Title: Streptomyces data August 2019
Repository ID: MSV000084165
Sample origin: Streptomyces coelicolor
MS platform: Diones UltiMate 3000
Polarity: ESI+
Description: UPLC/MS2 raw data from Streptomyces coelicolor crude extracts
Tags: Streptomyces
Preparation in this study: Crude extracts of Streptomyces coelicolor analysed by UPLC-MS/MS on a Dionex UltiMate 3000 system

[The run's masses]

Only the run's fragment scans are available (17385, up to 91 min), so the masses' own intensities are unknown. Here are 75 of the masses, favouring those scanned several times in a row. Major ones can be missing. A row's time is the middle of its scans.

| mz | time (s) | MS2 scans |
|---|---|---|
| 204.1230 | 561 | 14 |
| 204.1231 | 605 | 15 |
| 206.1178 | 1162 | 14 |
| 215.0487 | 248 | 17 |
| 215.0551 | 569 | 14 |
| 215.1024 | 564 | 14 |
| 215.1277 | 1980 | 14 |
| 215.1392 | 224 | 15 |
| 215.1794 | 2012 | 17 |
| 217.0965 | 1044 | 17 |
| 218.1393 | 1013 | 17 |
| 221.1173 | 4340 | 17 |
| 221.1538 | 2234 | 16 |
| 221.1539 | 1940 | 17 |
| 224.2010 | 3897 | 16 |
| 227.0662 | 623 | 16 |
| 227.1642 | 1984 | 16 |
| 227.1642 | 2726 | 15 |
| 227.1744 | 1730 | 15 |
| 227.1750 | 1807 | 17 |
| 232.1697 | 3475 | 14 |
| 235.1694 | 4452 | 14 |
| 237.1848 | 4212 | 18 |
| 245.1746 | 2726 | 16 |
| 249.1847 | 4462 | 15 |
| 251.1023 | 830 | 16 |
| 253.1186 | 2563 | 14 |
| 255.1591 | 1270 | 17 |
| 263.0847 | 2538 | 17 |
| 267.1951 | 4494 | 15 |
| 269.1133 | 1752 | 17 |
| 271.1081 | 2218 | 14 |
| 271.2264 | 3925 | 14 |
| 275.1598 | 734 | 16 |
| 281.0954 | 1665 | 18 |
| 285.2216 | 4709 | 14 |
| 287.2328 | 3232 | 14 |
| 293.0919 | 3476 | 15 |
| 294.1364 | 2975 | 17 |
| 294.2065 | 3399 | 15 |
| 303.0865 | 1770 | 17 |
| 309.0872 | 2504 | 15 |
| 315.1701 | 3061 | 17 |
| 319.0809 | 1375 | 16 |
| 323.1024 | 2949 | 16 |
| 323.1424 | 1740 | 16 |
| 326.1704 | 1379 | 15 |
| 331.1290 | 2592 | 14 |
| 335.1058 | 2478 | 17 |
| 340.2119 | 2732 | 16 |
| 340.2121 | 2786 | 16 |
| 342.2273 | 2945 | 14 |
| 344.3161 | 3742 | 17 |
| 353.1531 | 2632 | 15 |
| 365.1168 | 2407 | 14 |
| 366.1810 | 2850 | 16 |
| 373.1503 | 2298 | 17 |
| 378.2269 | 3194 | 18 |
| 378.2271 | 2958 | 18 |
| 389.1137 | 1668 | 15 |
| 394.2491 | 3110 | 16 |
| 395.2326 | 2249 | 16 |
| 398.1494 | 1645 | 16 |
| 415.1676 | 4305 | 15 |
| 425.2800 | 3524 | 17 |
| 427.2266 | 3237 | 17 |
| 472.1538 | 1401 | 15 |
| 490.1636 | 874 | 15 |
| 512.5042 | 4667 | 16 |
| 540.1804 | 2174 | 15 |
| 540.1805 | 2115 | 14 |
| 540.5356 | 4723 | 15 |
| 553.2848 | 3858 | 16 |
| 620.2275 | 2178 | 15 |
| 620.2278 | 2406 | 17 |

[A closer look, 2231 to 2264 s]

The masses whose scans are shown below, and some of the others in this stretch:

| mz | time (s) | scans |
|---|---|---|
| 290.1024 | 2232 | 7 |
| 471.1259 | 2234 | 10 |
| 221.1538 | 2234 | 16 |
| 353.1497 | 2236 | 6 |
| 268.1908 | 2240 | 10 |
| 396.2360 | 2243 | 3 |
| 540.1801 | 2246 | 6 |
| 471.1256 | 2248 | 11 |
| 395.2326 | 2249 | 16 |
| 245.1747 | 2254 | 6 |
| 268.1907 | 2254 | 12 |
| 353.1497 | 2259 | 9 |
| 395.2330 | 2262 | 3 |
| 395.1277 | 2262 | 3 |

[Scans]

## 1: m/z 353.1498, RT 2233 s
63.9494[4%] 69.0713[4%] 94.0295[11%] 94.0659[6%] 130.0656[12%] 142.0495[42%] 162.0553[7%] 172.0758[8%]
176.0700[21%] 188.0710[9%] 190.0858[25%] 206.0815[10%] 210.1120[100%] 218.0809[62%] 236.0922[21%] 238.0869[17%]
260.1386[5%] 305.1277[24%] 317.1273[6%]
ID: Likely formula C20H20N2O4 ([M+H]+, ion C20H21N2O4+). Confidence 0.91.
Fragment ions:
94.0295: C5H4NO+
94.0659: C6H8N+
130.0656: C9H8N+
142.0495: C6H8NO3+
162.0553: C9H8NO2+
172.0758: C11H10NO+
176.0700: C10H10NO2+
188.0710: C11H10NO2+
190.0858: C11H12NO2+
206.0815: C11H12NO3+
210.1120: C11H16NO3+
218.0809: C12H12NO3+
236.0922: C12H14NO4+
238.0869: C15H12NO2+
305.1277: C19H17N2O2+ (loss of CH4O2)
317.1273: C20H17N2O2+ (loss of 2 H2O)

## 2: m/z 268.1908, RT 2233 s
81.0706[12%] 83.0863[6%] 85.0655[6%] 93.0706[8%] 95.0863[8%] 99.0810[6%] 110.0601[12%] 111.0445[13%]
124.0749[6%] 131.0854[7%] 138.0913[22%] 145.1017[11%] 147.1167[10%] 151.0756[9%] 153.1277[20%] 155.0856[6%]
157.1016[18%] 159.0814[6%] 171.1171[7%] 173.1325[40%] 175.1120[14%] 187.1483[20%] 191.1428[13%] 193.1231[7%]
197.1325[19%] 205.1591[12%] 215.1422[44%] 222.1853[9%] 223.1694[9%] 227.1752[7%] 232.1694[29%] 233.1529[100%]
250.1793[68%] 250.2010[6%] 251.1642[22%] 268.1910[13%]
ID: Likely formula C15H25NO3 ([M+H]+, ion C15H26NO3+). Confidence 0.83.
Fragment ions:
81.0706: C6H9+
83.0863: C6H11+
85.0655: C5H9O+
93.0706: C7H9+
95.0863: C7H11+
99.0810: C6H11O+
110.0601: C6H8NO+
111.0445: C6H7O2+
124.0749: C7H10NO+
131.0854: C10H11+
138.0913: C8H12NO+
145.1017: C11H13+
147.1167: C11H15+
151.0756: C9H11O2+
153.1277: C10H17O+
155.0856: C12H11+
157.1016: C12H13+
171.1171: C13H15+
173.1325: C13H17+
175.1120: C12H15O+
187.1483: C14H19+
191.1428: C13H19O+ (loss of C2H7NO2)
193.1231: C12H17O2+ (loss of C3H9NO)
197.1325: C15H17+
205.1591: C14H21O+ (loss of CH5NO2)
215.1422: C15H19O+ (loss of 2 H2O + NH3)
222.1853: C14H24NO+ (loss of CH2O2)
223.1694: C14H23O2+ (loss of CH3NO)
232.1694: C15H22NO+ (loss of 2 H2O)
233.1529: C15H21O2+ (loss of H2O + NH3)
250.1793: C15H24NO2+ (loss of H2O)
251.1642: C15H23O3+ (loss of NH3)
268.1910: C15H26NO3+ (precursor)

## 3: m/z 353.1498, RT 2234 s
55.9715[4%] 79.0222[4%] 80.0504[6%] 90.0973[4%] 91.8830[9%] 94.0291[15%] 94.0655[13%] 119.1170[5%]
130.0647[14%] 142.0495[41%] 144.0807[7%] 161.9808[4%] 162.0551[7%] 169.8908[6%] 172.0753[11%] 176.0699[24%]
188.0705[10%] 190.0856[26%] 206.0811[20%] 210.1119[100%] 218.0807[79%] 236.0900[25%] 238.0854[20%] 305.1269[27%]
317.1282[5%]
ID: Likely formula C20H20N2O4 ([M+H]+, ion C20H21N2O4+). Confidence 0.91.
Fragment ions:
80.0504: C5H6N+
94.0291: C5H4NO+
94.0655: C6H8N+
130.0647: C9H8N+
142.0495: C6H8NO3+
144.0807: C10H10N+
162.0551: C9H8NO2+
172.0753: C11H10NO+
176.0699: C10H10NO2+
188.0705: C11H10NO2+
190.0856: C11H12NO2+
206.0811: C11H12NO3+
210.1119: C11H16NO3+
218.0807: C12H12NO3+
236.0900: C12H14NO4+
238.0854: C15H12NO2+
305.1269: C19H17N2O2+ (loss of CH4O2)
317.1282: C20H17N2O2+ (loss of 2 H2O)

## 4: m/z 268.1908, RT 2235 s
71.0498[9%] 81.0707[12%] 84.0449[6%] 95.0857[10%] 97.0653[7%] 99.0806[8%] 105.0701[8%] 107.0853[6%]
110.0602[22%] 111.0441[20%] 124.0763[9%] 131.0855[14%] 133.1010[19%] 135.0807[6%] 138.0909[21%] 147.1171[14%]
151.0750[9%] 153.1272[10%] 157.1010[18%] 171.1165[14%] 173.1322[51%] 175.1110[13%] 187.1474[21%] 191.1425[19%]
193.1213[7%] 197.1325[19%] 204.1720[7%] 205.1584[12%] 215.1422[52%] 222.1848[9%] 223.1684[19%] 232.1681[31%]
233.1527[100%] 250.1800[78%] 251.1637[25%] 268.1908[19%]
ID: Likely formula C15H25NO3 ([M+H]+, ion C15H26NO3+). Confidence 0.83.
Fragment ions:
71.0498: C4H7O+
81.0707: C6H9+
84.0449: C4H6NO+
95.0857: C7H11+
97.0653: C6H9O+
99.0806: C6H11O+
105.0701: C8H9+
107.0853: C8H11+
110.0602: C6H8NO+
111.0441: C6H7O2+
124.0763: C7H10NO+
131.0855: C10H11+
133.1010: C10H13+
135.0807: C9H11O+
138.0909: C8H12NO+
147.1171: C11H15+
151.0750: C9H11O2+
153.1272: C10H17O+
157.1010: C12H13+
171.1165: C13H15+
173.1322: C13H17+
175.1110: C12H15O+
187.1474: C14H19+
191.1425: C13H19O+ (loss of C2H7NO2)
193.1213: C12H17O2+ (loss of C3H9NO)
197.1325: C15H17+
205.1584: C14H21O+ (loss of CH5NO2)
215.1422: C15H19O+ (loss of 2 H2O + NH3)
222.1848: C14H24NO+ (loss of CH2O2)
223.1684: C14H23O2+ (loss of CH3NO)
232.1681: C15H22NO+ (loss of 2 H2O)
233.1527: C15H21O2+ (loss of H2O + NH3)
250.1800: C15H24NO2+ (loss of H2O)
251.1637: C15H23O3+ (loss of NH3)
268.1908: C15H26NO3+ (precursor)

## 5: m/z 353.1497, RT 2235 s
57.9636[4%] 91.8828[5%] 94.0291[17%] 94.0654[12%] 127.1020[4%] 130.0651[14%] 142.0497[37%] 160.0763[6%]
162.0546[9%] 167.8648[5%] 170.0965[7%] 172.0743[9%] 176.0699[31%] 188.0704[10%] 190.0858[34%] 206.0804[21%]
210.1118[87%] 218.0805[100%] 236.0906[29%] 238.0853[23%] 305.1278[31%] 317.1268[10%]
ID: Likely formula C20H20N2O4 ([M+H]+, ion C20H21N2O4+). Confidence 0.92.
Fragment ions:
94.0291: C5H4NO+
94.0654: C6H8N+
130.0651: C9H8N+
142.0497: C6H8NO3+
160.0763: C10H10NO+
162.0546: C9H8NO2+
170.0965: C12H12N+
172.0743: C11H10NO+
176.0699: C10H10NO2+
188.0704: C11H10NO2+
190.0858: C11H12NO2+
206.0804: C11H12NO3+
210.1118: C11H16NO3+
218.0805: C12H12NO3+
236.0906: C12H14NO4+
238.0853: C15H12NO2+
305.1278: C19H17N2O2+ (loss of CH4O2)
317.1268: C20H17N2O2+ (loss of 2 H2O)

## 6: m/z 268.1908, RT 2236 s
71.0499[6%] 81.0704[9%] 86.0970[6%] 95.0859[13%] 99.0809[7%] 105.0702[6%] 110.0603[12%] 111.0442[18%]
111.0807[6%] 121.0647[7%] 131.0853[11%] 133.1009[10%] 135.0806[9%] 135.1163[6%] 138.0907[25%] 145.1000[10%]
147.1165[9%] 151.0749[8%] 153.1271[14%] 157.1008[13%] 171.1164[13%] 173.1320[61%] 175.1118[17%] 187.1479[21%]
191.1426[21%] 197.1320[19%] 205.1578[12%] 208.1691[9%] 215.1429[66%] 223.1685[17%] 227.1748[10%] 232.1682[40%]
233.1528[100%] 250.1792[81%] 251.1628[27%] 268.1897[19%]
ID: Likely formula C15H25NO3 ([M+H]+, ion C15H26NO3+). Confidence 0.84.
Fragment ions:
71.0499: C4H7O+
81.0704: C6H9+
86.0970: C5H12N+
95.0859: C7H11+
99.0809: C6H11O+
105.0702: C8H9+
110.0603: C6H8NO+
111.0442: C6H7O2+
111.0807: C7H11O+
121.0647: C8H9O+
131.0853: C10H11+
133.1009: C10H13+
135.0806: C9H11O+
135.1163: C10H15+
138.0907: C8H12NO+
145.1000: C11H13+
147.1165: C11H15+
151.0749: C9H11O2+
153.1271: C10H17O+
157.1008: C12H13+
171.1164: C13H15+
173.1320: C13H17+
175.1118: C12H15O+
187.1479: C14H19+
191.1426: C13H19O+ (loss of C2H7NO2)
197.1320: C15H17+
205.1578: C14H21O+ (loss of CH5NO2)
208.1691: C13H22NO+ (loss of C2H4O2)
215.1429: C15H19O+ (loss of 2 H2O + NH3)
223.1685: C14H23O2+ (loss of CH3NO)
232.1682: C15H22NO+ (loss of 2 H2O)
233.1528: C15H21O2+ (loss of H2O + NH3)
250.1792: C15H24NO2+ (loss of H2O)
251.1628: C15H23O3+ (loss of NH3)
268.1897: C15H26NO3+ (precursor)

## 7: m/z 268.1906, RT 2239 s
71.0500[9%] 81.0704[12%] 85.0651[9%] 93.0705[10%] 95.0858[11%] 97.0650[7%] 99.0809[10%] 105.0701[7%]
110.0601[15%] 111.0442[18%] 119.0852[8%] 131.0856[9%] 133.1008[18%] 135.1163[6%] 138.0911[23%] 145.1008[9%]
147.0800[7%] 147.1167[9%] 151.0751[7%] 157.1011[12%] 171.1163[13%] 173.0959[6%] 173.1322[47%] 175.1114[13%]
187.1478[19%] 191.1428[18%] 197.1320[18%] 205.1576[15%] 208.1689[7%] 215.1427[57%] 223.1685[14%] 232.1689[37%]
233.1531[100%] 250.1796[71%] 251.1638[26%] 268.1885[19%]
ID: Likely formula C15H25NO3 ([M+H]+, ion C15H26NO3+). Confidence 0.84.
Fragment ions:
71.0500: C4H7O+
81.0704: C6H9+
85.0651: C5H9O+
93.0705: C7H9+
95.0858: C7H11+
97.0650: C6H9O+
99.0809: C6H11O+
105.0701: C8H9+
110.0601: C6H8NO+
111.0442: C6H7O2+
119.0852: C9H11+
131.0856: C10H11+
133.1008: C10H13+
135.1163: C10H15+
138.0911: C8H12NO+
145.1008: C11H13+
147.0800: C10H11O+
147.1167: C11H15+
151.0751: C9H11O2+
157.1011: C12H13+
171.1163: C13H15+
173.0959: C12H13O+
173.1322: C13H17+
175.1114: C12H15O+
187.1478: C14H19+
191.1428: C13H19O+ (loss of C2H7NO2)
197.1320: C15H17+
205.1576: C14H21O+ (loss of CH5NO2)
208.1689: C13H22NO+ (loss of C2H4O2)
215.1427: C15H19O+ (loss of 2 H2O + NH3)
223.1685: C14H23O2+ (loss of CH3NO)
232.1689: C15H22NO+ (loss of 2 H2O)
233.1531: C15H21O2+ (loss of H2O + NH3)
250.1796: C15H24NO2+ (loss of H2O)
251.1638: C15H23O3+ (loss of NH3)
268.1885: C15H26NO3+ (precursor)

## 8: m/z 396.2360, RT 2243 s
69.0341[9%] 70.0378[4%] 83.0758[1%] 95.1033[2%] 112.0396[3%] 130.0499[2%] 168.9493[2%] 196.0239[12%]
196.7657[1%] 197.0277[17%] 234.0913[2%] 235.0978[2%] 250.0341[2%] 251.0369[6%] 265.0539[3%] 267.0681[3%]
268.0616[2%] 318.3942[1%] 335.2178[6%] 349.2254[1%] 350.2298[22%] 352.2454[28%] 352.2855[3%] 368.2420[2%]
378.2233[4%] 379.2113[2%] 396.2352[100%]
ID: Ion formula probably C24H31N2O3+. The selected precursor is its M+1 isotope peak.

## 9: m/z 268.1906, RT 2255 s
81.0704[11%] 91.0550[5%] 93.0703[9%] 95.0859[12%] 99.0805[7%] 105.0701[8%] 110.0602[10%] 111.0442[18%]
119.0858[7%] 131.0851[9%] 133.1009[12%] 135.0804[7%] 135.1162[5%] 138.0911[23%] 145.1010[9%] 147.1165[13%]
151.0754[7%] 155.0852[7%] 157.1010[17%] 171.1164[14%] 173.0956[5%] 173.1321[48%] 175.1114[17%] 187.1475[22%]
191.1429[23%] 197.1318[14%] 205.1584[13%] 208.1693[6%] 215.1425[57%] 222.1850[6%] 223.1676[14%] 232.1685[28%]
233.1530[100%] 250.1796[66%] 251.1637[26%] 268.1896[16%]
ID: Likely formula C15H25NO3 ([M+H]+, ion C15H26NO3+). Confidence 0.84.
Fragment ions:
81.0704: C6H9+
91.0550: C7H7+
93.0703: C7H9+
95.0859: C7H11+
99.0805: C6H11O+
105.0701: C8H9+
110.0602: C6H8NO+
111.0442: C6H7O2+
119.0858: C9H11+
131.0851: C10H11+
133.1009: C10H13+
135.0804: C9H11O+
135.1162: C10H15+
138.0911: C8H12NO+
145.1010: C11H13+
147.1165: C11H15+
151.0754: C9H11O2+
155.0852: C12H11+
157.1010: C12H13+
171.1164: C13H15+
173.0956: C12H13O+
173.1321: C13H17+
175.1114: C12H15O+
187.1475: C14H19+
191.1429: C13H19O+ (loss of C2H7NO2)
197.1318: C15H17+
205.1584: C14H21O+ (loss of CH5NO2)
208.1693: C13H22NO+ (loss of C2H4O2)
215.1425: C15H19O+ (loss of 2 H2O + NH3)
222.1850: C14H24NO+ (loss of CH2O2)
223.1676: C14H23O2+ (loss of CH3NO)
232.1685: C15H22NO+ (loss of 2 H2O)
233.1530: C15H21O2+ (loss of H2O + NH3)
250.1796: C15H24NO2+ (loss of H2O)
251.1637: C15H23O3+ (loss of NH3)
268.1896: C15H26NO3+ (precursor)

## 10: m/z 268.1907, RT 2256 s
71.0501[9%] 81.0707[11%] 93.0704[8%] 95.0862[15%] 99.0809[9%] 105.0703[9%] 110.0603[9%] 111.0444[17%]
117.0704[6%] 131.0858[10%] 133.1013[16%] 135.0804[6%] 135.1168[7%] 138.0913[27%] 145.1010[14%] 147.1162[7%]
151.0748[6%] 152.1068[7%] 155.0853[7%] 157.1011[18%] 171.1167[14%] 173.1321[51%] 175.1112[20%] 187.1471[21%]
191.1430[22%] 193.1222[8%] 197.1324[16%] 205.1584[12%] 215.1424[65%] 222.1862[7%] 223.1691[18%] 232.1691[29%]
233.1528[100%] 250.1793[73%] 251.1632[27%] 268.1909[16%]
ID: Likely formula C15H25NO3 ([M+H]+, ion C15H26NO3+). Confidence 0.84.
Fragment ions:
71.0501: C4H7O+
81.0707: C6H9+
93.0704: C7H9+
95.0862: C7H11+
99.0809: C6H11O+
105.0703: C8H9+
110.0603: C6H8NO+
111.0444: C6H7O2+
117.0704: C9H9+
131.0858: C10H11+
133.1013: C10H13+
135.0804: C9H11O+
135.1168: C10H15+
138.0913: C8H12NO+
145.1010: C11H13+
147.1162: C11H15+
151.0748: C9H11O2+
152.1068: C9H14NO+
155.0853: C12H11+
157.1011: C12H13+
171.1167: C13H15+
173.1321: C13H17+
175.1112: C12H15O+
187.1471: C14H19+
191.1430: C13H19O+ (loss of C2H7NO2)
193.1222: C12H17O2+ (loss of C3H9NO)
197.1324: C15H17+
205.1584: C14H21O+ (loss of CH5NO2)
215.1424: C15H19O+ (loss of 2 H2O + NH3)
222.1862: C14H24NO+ (loss of CH2O2)
223.1691: C14H23O2+ (loss of CH3NO)
232.1691: C15H22NO+ (loss of 2 H2O)
233.1528: C15H21O2+ (loss of H2O + NH3)
250.1793: C15H24NO2+ (loss of H2O)
251.1632: C15H23O3+ (loss of NH3)
268.1909: C15H26NO3+ (precursor)

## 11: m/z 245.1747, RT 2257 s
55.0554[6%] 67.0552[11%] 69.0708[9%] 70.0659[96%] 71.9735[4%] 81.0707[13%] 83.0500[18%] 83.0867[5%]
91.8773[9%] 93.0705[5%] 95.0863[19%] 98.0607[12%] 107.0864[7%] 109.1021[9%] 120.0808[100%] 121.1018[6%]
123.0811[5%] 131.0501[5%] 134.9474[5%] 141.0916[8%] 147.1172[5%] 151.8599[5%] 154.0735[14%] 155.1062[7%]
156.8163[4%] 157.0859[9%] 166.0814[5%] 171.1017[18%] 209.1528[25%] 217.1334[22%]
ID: Precursor loses 2 H2O to 209.1528. Low-mass fragments fit 120.0808 C8H10N+, 109.1021 C8H13+, 95.0863 C7H11+, 83.0500 C5H7O+, 81.0707 C6H9+, 70.0659 C4H8N+, 69.0708 C5H9+, 67.0552 C5H7+, 55.0554 C4H7+. Possible markers: 120.0808 (phenylalanine immonium), 70.0659 (proline immonium). Formula: undetermined. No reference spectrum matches.

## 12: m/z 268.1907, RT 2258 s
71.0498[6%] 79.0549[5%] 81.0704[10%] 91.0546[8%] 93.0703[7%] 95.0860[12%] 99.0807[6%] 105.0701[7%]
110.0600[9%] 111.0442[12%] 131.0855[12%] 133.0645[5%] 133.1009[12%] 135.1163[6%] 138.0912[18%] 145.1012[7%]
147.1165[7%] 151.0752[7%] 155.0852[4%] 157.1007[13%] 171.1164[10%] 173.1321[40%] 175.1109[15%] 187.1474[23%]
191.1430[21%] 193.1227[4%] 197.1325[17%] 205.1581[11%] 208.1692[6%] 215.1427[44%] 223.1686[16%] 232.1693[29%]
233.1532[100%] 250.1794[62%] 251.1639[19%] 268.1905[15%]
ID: Likely formula C15H25NO3 ([M+H]+, ion C15H26NO3+). Confidence 0.84.
Fragment ions:
71.0498: C4H7O+
79.0549: C6H7+
81.0704: C6H9+
91.0546: C7H7+
93.0703: C7H9+
95.0860: C7H11+
99.0807: C6H11O+
105.0701: C8H9+
110.0600: C6H8NO+
111.0442: C6H7O2+
131.0855: C10H11+
133.0645: C9H9O+
133.1009: C10H13+
135.1163: C10H15+
138.0912: C8H12NO+
145.1012: C11H13+
147.1165: C11H15+
151.0752: C9H11O2+
155.0852: C12H11+
157.1007: C12H13+
171.1164: C13H15+
173.1321: C13H17+
175.1109: C12H15O+
187.1474: C14H19+
191.1430: C13H19O+ (loss of C2H7NO2)
193.1227: C12H17O2+ (loss of C3H9NO)
197.1325: C15H17+
205.1581: C14H21O+ (loss of CH5NO2)
208.1692: C13H22NO+ (loss of C2H4O2)
215.1427: C15H19O+ (loss of 2 H2O + NH3)
223.1686: C14H23O2+ (loss of CH3NO)
232.1693: C15H22NO+ (loss of 2 H2O)
233.1532: C15H21O2+ (loss of H2O + NH3)
250.1794: C15H24NO2+ (loss of H2O)
251.1639: C15H23O3+ (loss of NH3)
268.1905: C15H26NO3+ (precursor)

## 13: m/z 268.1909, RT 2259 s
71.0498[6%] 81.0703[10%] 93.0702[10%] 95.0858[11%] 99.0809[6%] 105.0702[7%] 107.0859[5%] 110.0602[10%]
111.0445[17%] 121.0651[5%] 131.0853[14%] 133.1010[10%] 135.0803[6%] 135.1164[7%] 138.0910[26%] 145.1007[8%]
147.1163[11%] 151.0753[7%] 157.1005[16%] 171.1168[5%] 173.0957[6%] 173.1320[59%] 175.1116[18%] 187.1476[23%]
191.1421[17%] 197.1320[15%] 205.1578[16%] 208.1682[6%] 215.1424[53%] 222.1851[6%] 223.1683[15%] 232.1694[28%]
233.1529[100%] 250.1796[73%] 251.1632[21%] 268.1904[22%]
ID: Likely formula C15H25NO3 ([M+H]+, ion C15H26NO3+). Confidence 0.84.
Fragment ions:
71.0498: C4H7O+
81.0703: C6H9+
93.0702: C7H9+
95.0858: C7H11+
99.0809: C6H11O+
105.0702: C8H9+
107.0859: C8H11+
110.0602: C6H8NO+
111.0445: C6H7O2+
121.0651: C8H9O+
131.0853: C10H11+
133.1010: C10H13+
135.0803: C9H11O+
135.1164: C10H15+
138.0910: C8H12NO+
145.1007: C11H13+
147.1163: C11H15+
151.0753: C9H11O2+
157.1005: C12H13+
171.1168: C13H15+
173.0957: C12H13O+
173.1320: C13H17+
175.1116: C12H15O+
187.1476: C14H19+
191.1421: C13H19O+ (loss of C2H7NO2)
197.1320: C15H17+
205.1578: C14H21O+ (loss of CH5NO2)
208.1682: C13H22NO+ (loss of C2H4O2)
215.1424: C15H19O+ (loss of 2 H2O + NH3)
222.1851: C14H24NO+ (loss of CH2O2)
223.1683: C14H23O2+ (loss of CH3NO)
232.1694: C15H22NO+ (loss of 2 H2O)
233.1529: C15H21O2+ (loss of H2O + NH3)
250.1796: C15H24NO2+ (loss of H2O)
251.1632: C15H23O3+ (loss of NH3)
268.1904: C15H26NO3+ (precursor)

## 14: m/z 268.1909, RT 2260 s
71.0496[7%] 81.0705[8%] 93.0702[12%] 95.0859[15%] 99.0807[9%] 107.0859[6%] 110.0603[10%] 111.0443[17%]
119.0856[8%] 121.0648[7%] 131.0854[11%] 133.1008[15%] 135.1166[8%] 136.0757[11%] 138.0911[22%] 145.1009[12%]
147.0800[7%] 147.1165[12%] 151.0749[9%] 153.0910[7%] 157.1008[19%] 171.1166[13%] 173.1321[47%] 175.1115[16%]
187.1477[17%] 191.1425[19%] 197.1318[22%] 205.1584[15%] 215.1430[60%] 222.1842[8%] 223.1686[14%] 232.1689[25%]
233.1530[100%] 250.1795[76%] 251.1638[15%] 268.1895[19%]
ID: Likely formula C15H25NO3 ([M+H]+, ion C15H26NO3+). Confidence 0.84.
Fragment ions:
71.0496: C4H7O+
81.0705: C6H9+
93.0702: C7H9+
95.0859: C7H11+
99.0807: C6H11O+
107.0859: C8H11+
110.0603: C6H8NO+
111.0443: C6H7O2+
119.0856: C9H11+
121.0648: C8H9O+
131.0854: C10H11+
133.1008: C10H13+
135.1166: C10H15+
136.0757: C8H10NO+
138.0911: C8H12NO+
145.1009: C11H13+
147.0800: C10H11O+
147.1165: C11H15+
151.0749: C9H11O2+
153.0910: C9H13O2+
157.1008: C12H13+
171.1166: C13H15+
173.1321: C13H17+
175.1115: C12H15O+
187.1477: C14H19+
191.1425: C13H19O+ (loss of C2H7NO2)
197.1318: C15H17+
205.1584: C14H21O+ (loss of CH5NO2)
215.1430: C15H19O+ (loss of 2 H2O + NH3)
222.1842: C14H24NO+ (loss of CH2O2)
223.1686: C14H23O2+ (loss of CH3NO)
232.1689: C15H22NO+ (loss of 2 H2O)
233.1530: C15H21O2+ (loss of H2O + NH3)
250.1795: C15H24NO2+ (loss of H2O)
251.1638: C15H23O3+ (loss of NH3)
268.1895: C15H26NO3+ (precursor)

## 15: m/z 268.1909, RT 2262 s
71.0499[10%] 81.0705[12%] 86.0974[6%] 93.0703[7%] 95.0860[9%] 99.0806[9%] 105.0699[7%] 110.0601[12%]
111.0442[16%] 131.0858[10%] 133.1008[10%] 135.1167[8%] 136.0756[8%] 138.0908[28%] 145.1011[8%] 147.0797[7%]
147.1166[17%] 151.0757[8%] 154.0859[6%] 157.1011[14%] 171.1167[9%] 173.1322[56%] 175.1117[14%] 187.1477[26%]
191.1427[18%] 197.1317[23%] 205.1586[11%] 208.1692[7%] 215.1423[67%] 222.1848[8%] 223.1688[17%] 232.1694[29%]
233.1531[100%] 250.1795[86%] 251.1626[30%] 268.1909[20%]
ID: The ion is C15H26NO3+. Confidence 1.00.
Fragment ions:
71.0499: C4H7O+
81.0705: C6H9+
86.0974: C5H12N+
93.0703: C7H9+
95.0860: C7H11+
99.0806: C6H11O+
105.0699: C8H9+
110.0601: C6H8NO+
111.0442: C6H7O2+
131.0858: C10H11+
133.1008: C10H13+
135.1167: C10H15+
136.0756: C8H10NO+
138.0908: C8H12NO+
145.1011: C11H13+
147.0797: C10H11O+
147.1166: C11H15+
151.0757: C9H11O2+
154.0859: C8H12NO2+
157.1011: C12H13+
171.1167: C13H15+
173.1322: C13H17+
175.1117: C12H15O+
187.1477: C14H19+
191.1427: C13H19O+ (loss of C2H7NO2)
197.1317: C15H17+
205.1586: C14H21O+ (loss of CH5NO2)
208.1692: C13H22NO+ (loss of C2H4O2)
215.1423: C15H19O+ (loss of 2 H2O + NH3)
222.1848: C14H24NO+ (loss of CH2O2)
223.1688: C14H23O2+ (loss of CH3NO)
232.1694: C15H22NO+ (loss of 2 H2O)
233.1531: C15H21O2+ (loss of H2O + NH3)
250.1795: C15H24NO2+ (loss of H2O)
251.1626: C15H23O3+ (loss of NH3)
268.1909: C15H26NO3+ (precursor)

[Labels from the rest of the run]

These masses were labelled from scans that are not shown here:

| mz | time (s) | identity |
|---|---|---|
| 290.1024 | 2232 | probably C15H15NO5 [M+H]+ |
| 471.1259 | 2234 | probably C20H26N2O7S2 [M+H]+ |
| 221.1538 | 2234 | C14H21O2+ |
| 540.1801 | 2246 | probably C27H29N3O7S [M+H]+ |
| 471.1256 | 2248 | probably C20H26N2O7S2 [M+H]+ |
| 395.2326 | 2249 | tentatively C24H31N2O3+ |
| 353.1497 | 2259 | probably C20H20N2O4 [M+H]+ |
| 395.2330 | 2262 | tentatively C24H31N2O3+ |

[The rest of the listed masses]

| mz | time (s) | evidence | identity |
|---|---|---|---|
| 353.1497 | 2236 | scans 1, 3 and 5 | probably C20H20N2O4 [M+H]+ |
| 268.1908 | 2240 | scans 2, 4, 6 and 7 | probably C15H25NO3 [M+H]+ |
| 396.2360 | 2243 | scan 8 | perhaps an isotope peak of C24H31N2O3+ |
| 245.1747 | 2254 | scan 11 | unknown |
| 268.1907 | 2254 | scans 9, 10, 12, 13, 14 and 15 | probably C15H25NO3 [M+H]+ |
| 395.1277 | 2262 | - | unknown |